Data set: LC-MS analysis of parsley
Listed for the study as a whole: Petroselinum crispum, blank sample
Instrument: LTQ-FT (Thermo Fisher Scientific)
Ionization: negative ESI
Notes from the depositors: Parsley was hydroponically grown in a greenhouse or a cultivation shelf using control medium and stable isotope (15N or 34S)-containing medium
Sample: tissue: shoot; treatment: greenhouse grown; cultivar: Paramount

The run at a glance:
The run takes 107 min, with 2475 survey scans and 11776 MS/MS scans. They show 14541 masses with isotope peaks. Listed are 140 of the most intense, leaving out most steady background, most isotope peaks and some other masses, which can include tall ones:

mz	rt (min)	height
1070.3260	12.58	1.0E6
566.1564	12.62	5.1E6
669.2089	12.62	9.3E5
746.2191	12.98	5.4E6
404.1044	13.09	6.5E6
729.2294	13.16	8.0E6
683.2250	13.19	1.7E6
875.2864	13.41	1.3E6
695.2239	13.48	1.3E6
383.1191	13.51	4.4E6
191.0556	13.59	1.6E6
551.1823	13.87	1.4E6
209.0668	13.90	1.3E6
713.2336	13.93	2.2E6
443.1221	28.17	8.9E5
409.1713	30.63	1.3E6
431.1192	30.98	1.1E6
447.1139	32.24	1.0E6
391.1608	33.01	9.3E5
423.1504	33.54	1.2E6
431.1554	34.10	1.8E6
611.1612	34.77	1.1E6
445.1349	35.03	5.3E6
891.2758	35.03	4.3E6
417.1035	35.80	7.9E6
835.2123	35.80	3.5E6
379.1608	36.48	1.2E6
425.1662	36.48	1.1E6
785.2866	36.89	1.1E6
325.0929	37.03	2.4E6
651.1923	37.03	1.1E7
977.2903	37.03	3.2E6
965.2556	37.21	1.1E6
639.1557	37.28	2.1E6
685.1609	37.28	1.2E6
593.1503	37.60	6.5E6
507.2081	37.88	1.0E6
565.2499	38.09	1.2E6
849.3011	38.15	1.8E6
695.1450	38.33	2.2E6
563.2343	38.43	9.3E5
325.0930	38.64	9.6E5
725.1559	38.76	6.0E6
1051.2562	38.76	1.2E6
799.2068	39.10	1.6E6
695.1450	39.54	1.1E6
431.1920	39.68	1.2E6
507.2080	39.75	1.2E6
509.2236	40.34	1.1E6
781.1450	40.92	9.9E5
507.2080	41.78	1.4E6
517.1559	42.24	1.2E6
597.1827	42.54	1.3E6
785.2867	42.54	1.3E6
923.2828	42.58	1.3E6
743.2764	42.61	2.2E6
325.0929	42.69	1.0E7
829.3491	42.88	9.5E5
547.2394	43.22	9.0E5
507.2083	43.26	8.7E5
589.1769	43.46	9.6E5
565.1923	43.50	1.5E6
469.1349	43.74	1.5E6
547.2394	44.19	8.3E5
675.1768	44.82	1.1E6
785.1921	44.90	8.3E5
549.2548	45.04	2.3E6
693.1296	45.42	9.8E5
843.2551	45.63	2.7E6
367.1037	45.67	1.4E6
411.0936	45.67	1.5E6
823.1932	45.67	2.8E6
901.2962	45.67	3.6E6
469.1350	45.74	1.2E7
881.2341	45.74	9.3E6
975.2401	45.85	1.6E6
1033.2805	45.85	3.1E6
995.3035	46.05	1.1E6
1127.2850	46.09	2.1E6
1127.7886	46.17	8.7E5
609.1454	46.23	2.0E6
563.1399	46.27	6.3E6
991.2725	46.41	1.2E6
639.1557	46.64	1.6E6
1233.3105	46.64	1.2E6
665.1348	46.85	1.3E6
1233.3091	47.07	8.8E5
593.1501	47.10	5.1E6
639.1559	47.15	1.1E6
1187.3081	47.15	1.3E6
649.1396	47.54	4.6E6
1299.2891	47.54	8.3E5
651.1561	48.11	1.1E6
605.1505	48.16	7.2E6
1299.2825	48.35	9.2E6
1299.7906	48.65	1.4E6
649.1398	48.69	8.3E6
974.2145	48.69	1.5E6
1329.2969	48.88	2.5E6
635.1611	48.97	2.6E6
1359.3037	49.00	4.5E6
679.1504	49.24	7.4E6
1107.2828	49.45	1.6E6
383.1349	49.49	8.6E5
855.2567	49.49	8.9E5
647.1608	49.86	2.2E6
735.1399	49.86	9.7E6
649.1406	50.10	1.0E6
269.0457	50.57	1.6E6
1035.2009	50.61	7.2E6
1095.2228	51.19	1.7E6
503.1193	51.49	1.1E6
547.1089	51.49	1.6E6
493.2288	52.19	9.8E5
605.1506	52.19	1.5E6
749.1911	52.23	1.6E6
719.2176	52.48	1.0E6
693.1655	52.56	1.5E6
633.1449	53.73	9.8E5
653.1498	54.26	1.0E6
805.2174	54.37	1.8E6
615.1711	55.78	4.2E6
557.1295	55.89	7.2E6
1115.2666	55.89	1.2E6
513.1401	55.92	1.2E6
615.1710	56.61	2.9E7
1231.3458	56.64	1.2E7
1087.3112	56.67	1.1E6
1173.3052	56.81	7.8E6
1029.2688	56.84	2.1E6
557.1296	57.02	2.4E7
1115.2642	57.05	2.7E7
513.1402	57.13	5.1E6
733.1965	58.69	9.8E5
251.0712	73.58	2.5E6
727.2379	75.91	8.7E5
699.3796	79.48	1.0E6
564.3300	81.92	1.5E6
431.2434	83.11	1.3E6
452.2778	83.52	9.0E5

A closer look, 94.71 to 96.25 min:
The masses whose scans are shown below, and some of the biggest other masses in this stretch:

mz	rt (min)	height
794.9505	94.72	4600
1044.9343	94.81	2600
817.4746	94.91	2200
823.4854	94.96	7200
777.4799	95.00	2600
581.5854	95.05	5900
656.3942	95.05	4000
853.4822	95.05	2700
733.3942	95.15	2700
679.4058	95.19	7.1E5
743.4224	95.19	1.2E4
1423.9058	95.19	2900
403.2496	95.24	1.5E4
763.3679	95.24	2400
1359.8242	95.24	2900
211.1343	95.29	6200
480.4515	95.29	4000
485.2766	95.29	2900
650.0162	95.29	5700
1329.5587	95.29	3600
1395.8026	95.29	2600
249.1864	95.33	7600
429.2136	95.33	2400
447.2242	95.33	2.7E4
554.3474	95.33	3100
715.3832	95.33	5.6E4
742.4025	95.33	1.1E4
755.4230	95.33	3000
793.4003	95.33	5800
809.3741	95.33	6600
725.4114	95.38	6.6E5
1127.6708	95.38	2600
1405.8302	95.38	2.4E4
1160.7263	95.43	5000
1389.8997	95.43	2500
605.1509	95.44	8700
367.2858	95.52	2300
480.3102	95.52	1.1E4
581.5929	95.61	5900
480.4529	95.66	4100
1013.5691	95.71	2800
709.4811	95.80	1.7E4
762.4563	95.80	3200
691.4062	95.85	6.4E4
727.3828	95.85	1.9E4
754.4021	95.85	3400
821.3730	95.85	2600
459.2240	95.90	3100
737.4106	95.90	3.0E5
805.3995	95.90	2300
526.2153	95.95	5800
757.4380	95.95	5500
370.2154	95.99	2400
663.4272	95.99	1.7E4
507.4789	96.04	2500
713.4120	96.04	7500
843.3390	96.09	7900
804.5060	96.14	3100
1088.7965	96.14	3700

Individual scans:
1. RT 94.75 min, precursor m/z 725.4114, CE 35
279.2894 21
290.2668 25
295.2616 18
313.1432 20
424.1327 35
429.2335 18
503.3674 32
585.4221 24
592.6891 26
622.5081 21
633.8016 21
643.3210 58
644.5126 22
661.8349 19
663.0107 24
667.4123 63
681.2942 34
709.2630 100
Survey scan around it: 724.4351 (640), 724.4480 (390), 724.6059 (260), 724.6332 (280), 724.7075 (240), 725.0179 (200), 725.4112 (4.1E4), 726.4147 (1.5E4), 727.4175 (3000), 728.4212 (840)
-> Best ion formula, uncertain: C38H61O13-. A better scan would help confirm this. Some main peaks are unassigned, so the spectrum may be mixed.

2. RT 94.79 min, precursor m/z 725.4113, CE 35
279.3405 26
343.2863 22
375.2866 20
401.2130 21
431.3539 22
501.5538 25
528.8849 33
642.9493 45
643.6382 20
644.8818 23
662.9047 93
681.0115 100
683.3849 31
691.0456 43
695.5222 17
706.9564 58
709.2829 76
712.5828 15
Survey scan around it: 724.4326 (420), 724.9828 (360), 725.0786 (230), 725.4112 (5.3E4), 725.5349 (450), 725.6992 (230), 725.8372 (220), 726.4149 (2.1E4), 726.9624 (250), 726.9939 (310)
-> Best ion formula, uncertain: C38H61O13-. Some main peaks are unassigned, so the spectrum may be mixed.

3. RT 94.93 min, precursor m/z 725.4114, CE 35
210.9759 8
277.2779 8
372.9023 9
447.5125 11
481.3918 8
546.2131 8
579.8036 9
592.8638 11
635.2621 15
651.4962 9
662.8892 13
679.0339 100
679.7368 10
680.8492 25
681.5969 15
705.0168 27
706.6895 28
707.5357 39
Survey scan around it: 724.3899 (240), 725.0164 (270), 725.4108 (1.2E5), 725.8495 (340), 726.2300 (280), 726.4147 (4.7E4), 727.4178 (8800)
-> Best ion formula, uncertain: C38H61O13-. Some main peaks are unassigned, so the spectrum may be mixed.

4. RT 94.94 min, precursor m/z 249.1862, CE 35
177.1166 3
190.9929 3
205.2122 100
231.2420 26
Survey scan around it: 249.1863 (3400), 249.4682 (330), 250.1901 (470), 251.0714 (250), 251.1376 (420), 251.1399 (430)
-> Best ion formula, uncertain: C16H25O2-. Some main peaks are unassigned, so the spectrum may be mixed.

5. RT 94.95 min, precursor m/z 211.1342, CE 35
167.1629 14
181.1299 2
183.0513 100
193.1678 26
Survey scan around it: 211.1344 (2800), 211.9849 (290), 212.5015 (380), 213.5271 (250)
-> Best ion formula, uncertain: C12H19O3-. A better scan would help confirm this. Some main peaks are unassigned, so the spectrum may be mixed.

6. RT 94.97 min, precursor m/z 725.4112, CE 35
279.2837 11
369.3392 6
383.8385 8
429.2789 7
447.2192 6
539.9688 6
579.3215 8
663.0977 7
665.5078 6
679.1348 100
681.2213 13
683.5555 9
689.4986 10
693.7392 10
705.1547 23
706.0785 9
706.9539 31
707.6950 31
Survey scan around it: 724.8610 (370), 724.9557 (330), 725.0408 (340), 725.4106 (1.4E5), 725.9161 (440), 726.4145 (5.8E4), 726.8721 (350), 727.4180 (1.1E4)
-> Best ion formula, uncertain: C38H61O13-. Some main peaks are unassigned, so the spectrum may be mixed.

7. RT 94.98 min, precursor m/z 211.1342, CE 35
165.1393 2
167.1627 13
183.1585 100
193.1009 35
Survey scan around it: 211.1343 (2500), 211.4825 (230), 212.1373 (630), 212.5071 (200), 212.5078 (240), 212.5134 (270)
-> Best ion formula, uncertain: C12H19O3-. A better scan would help confirm this. Some main peaks are unassigned, so the spectrum may be mixed.

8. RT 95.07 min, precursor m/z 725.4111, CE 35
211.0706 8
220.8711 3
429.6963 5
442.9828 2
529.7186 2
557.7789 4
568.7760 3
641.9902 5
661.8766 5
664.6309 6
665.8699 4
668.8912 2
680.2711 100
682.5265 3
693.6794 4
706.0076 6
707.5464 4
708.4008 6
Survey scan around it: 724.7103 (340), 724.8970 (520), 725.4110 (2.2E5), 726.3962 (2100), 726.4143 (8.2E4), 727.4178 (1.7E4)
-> Best ion formula, uncertain: C38H61O13-. A better scan would help confirm this. Some main peaks are unassigned, so the spectrum may be mixed.

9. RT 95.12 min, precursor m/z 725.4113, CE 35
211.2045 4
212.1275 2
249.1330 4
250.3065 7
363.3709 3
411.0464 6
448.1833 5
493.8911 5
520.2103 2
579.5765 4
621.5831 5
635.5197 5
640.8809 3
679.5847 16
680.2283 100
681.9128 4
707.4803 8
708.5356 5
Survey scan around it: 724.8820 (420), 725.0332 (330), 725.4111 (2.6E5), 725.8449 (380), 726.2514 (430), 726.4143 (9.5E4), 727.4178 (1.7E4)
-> Best ion formula, uncertain: C38H61O13-. A better scan would help confirm this. Some main peaks are unassigned, so the spectrum may be mixed.

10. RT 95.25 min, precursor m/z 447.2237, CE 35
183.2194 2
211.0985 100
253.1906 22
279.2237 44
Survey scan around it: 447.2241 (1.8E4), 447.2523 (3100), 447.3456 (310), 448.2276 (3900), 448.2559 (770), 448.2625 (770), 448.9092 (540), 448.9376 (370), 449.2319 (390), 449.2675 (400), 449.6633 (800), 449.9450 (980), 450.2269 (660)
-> Ion formula C21H35O10-; adduct and structure open. Estimated probability 0.96.
Assigned peaks:
- 211.0985 C11H15O4-

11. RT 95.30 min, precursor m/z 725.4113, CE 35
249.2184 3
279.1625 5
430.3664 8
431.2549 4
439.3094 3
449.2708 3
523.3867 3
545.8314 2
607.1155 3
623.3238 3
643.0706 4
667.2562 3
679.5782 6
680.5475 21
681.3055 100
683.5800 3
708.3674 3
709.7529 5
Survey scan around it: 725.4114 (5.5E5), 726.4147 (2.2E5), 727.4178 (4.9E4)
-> Best ion formula, uncertain: C38H61O13-. Some main peaks are unassigned, so the spectrum may be mixed.

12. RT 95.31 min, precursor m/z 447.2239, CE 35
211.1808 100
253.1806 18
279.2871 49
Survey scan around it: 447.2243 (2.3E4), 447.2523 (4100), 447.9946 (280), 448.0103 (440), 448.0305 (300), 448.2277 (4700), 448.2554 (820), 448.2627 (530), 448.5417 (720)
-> Ion formula C21H35O10-; adduct and structure open. A better scan would help confirm this. Some main peaks are unassigned, so the spectrum may be mixed.

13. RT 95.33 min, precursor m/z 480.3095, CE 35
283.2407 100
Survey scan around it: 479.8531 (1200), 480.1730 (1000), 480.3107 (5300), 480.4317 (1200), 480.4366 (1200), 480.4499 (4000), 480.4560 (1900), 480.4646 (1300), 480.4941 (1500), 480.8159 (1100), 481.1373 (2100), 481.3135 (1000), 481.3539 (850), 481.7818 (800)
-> Best ion formula, uncertain: C23H47NO7P-. The spectrum may be mixed.

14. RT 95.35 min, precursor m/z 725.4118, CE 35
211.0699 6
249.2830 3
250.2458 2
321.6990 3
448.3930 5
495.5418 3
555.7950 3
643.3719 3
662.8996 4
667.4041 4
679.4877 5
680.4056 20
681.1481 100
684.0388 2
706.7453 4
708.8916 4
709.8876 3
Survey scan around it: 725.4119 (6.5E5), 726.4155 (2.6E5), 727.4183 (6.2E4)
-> Best ion formula, uncertain: C38H61O13-. A better scan would help confirm this. Some main peaks are unassigned, so the spectrum may be mixed.

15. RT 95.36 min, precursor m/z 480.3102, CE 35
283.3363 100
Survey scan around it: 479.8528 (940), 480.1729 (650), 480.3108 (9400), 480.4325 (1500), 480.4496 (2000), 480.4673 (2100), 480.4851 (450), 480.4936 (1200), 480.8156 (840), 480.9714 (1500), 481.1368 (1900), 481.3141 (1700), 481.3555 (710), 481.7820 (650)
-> Tentatively the lipid LPE 18:0 (C23H48NO7P, [M-H]-). A better scan would help confirm this. Estimated probability 0.67. The spectrum may be mixed.
Assigned peaks:
- 283.3363 C20H43-

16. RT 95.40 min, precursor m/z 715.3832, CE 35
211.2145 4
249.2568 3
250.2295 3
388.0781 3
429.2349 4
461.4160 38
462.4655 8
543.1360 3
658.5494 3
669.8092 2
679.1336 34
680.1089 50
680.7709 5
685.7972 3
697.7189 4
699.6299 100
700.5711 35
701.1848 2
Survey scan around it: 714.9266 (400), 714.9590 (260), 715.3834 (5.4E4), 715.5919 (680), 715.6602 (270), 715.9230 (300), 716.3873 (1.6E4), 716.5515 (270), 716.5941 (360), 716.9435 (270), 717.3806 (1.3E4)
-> This mass peaks at the same time as that of scan 1, and together they fit one molecule, C37H60O11, as [M+HCOO]- there and [M+Cl]- here. That would make the ion C37H60ClO11-.

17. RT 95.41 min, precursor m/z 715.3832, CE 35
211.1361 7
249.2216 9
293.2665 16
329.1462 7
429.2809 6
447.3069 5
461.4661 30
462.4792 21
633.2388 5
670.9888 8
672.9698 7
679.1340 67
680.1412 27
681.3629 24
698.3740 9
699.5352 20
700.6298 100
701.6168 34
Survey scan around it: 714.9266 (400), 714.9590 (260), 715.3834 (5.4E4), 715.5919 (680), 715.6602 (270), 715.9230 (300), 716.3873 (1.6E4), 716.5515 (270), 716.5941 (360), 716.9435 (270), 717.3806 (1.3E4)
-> This mass peaks at the same time as that of scan 1, and the two masses fit one molecule, C37H60O11, as [M+HCOO]- there and [M+Cl]- here. The ion is then C37H60ClO11-.

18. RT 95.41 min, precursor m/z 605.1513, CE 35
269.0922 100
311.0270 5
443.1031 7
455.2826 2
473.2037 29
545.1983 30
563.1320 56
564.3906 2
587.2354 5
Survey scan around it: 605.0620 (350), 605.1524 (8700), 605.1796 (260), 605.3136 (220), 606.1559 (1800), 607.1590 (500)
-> Best ion formula, uncertain: C28H29O15-. A better scan would help confirm this. Some main peaks are unassigned, so the spectrum may be mixed.

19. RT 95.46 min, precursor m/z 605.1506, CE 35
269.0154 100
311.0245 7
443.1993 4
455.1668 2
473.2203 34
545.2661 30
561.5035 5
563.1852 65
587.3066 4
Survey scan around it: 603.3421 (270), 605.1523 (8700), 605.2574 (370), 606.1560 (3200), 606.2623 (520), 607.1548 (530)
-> Best ion formula, uncertain: C28H29O15-. A better scan would help confirm this. Some main peaks are unassigned, so the spectrum may be mixed.

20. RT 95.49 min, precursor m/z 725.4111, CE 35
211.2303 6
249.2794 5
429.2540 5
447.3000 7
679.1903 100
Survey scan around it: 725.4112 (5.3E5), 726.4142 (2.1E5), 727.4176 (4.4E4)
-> Best ion formula, uncertain: C38H61O13-. A better scan would help confirm this. Some main peaks are unassigned, so the spectrum may be mixed.

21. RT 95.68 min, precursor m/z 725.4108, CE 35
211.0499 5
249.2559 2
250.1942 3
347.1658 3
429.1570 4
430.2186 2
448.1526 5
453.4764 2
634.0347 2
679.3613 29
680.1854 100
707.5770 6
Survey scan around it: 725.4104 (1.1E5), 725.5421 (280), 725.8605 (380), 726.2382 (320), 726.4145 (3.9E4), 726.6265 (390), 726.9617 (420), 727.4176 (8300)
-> Best ion formula, uncertain: C38H61O13-. A better scan would help confirm this. Some main peaks are unassigned, so the spectrum may be mixed.

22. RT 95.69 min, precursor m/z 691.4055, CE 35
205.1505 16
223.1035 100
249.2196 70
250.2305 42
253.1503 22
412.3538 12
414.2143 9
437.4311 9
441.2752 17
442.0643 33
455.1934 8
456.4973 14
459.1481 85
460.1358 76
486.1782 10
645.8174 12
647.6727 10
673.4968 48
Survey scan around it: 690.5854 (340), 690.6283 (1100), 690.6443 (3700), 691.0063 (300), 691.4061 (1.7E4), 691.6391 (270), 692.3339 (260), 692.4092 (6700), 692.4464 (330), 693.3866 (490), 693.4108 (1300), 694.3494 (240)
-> Best ion formula, uncertain: C38H59O11-. Some main peaks are unassigned, so the spectrum may be mixed.

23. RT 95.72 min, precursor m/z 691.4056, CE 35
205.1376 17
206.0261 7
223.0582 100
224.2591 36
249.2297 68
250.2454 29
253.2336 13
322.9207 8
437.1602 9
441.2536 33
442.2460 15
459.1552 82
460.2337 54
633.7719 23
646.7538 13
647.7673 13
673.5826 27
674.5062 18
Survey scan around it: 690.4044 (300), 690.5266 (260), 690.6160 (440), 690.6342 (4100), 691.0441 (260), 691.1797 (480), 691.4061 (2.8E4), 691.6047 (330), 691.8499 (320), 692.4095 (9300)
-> Best ion formula, uncertain: C38H59O11-. A better scan would help confirm this. Some main peaks are unassigned, so the spectrum may be mixed.

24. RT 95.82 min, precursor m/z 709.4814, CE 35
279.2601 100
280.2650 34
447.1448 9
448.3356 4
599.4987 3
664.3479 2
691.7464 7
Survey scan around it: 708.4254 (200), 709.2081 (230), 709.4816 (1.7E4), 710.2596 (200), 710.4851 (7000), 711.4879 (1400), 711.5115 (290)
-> Best ion formula, uncertain: C40H70O8P-. A better scan would help confirm this. Some main peaks are unassigned, so the spectrum may be mixed.

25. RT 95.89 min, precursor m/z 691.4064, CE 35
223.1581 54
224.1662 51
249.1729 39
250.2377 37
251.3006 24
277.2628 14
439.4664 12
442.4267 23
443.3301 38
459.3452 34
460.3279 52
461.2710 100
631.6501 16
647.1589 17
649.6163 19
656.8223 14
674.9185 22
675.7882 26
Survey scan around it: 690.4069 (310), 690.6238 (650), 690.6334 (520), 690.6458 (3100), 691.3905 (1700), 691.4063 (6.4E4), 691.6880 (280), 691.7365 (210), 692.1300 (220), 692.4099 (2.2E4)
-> Best ion formula, uncertain: C38H59O11-. A better scan would help confirm this. Some main peaks are unassigned, so the spectrum may be mixed.

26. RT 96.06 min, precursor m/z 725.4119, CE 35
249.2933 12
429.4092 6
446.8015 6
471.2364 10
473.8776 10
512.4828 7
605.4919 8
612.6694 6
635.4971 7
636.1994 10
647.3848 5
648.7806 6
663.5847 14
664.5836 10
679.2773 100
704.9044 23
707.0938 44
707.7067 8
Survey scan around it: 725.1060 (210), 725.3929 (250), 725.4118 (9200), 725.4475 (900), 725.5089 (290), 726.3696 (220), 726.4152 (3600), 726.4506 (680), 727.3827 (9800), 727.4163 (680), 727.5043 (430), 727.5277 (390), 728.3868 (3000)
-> Best ion formula, uncertain: C38H61O13-. Some main peaks are unassigned, so the spectrum may be mixed.

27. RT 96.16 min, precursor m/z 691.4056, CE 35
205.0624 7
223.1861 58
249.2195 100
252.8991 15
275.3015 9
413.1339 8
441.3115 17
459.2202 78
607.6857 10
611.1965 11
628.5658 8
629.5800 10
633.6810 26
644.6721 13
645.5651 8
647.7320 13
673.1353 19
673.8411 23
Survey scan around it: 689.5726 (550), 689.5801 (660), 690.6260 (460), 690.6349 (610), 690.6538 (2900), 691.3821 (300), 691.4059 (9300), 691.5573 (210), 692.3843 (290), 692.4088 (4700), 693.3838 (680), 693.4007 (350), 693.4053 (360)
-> Best ion formula, uncertain: C38H59O11-. A better scan would help confirm this. Some main peaks are unassigned, so the spectrum may be mixed.

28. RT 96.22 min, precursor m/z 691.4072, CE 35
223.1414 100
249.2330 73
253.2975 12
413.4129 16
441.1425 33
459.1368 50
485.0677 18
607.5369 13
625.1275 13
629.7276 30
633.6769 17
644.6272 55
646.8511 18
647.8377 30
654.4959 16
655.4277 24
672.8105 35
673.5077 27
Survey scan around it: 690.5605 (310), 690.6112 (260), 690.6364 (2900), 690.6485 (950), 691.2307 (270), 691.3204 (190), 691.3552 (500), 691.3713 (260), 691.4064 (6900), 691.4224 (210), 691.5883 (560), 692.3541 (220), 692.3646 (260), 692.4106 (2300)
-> Best ion formula, uncertain: C38H59O11-. A better scan would help confirm this. Some main peaks are unassigned, so the spectrum may be mixed.

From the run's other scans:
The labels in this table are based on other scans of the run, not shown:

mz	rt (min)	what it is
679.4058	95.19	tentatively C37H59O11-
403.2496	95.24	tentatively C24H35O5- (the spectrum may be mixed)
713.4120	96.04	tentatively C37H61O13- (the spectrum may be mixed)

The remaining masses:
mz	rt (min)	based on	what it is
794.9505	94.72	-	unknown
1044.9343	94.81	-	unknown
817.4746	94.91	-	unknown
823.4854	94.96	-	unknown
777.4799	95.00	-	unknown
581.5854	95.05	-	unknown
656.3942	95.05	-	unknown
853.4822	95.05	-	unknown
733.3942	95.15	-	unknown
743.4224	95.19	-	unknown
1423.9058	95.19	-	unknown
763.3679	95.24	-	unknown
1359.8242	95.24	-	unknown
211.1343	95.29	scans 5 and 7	tentatively C12H19O3- (the spectrum may be mixed)
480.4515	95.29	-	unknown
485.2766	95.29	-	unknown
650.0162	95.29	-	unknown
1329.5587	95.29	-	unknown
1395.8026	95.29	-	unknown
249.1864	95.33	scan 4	tentatively C16H25O2- (the spectrum may be mixed)
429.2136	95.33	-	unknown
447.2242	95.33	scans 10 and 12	C21H35O10-
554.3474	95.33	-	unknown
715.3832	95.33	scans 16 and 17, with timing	probably [M+Cl]- of the molecule that gives 725.4114 (tentatively C37H60O11)
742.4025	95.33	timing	probably [M+NO3]- of the molecule that gives 725.4114 (tentatively C37H60O11)
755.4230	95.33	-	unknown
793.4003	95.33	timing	probably [M+HCOO+HCOONa]- of the molecule that gives 725.4114 (tentatively C37H60O11)
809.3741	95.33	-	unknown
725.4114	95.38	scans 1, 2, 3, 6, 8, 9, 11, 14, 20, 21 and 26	tentatively C38H61O13- (the spectrum may be mixed), which with 715.3832, 742.4025 and 793.4003 fits [M+HCOO]- of C37H60O11
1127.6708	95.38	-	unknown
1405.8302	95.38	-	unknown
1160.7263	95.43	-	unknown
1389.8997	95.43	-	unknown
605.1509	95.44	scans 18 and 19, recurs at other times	tentatively C28H29O15- (the spectrum may be mixed) (perhaps background, or a peak's tail)
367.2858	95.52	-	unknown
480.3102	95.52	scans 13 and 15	tentatively LPE 18:0, C23H48NO7P [M-H]- (the spectrum may be mixed)
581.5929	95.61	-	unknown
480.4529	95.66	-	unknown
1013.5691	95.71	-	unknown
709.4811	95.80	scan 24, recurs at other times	tentatively C40H70O8P- (the spectrum may be mixed) (perhaps background, or a peak's tail)
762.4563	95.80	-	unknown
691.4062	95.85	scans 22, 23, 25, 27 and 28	tentatively C38H59O11- (the spectrum may be mixed), which with 737.4106, 727.3828, 754.4021 and 805.3995 fits [M-H]- of C38H60O11
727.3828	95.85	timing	probably [M+Cl]- of the molecule that gives 691.4062 (tentatively C38H60O11)
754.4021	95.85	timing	probably [M+NO3]- of the molecule that gives 691.4062 (tentatively C38H60O11)
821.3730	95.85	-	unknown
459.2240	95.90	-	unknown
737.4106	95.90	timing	probably [M+HCOO]- of the molecule that gives 691.4062 (tentatively C38H60O11)
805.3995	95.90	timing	probably [M+CF3COO]- of the molecule that gives 691.4062 (tentatively C38H60O11)
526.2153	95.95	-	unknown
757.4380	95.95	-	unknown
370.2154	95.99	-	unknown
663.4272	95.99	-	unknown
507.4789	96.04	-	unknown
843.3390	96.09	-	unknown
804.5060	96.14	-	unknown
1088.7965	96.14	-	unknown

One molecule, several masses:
- At 95.38 min, 4 masses probably come from one molecule, C37H60O11: 725.4114 [M+HCOO]-, 715.3832 [M+Cl]-, 742.4025 [M+NO3]- and 793.4003 [M+HCOO+HCOONa]-.
- At 95.85 min, 5 masses probably come from one molecule, C38H60O11: 691.4062 [M-H]-, 737.4106 [M+HCOO]-, 727.3828 [M+Cl]-, 754.4021 [M+NO3]- and 805.3995 [M+CF3COO]-.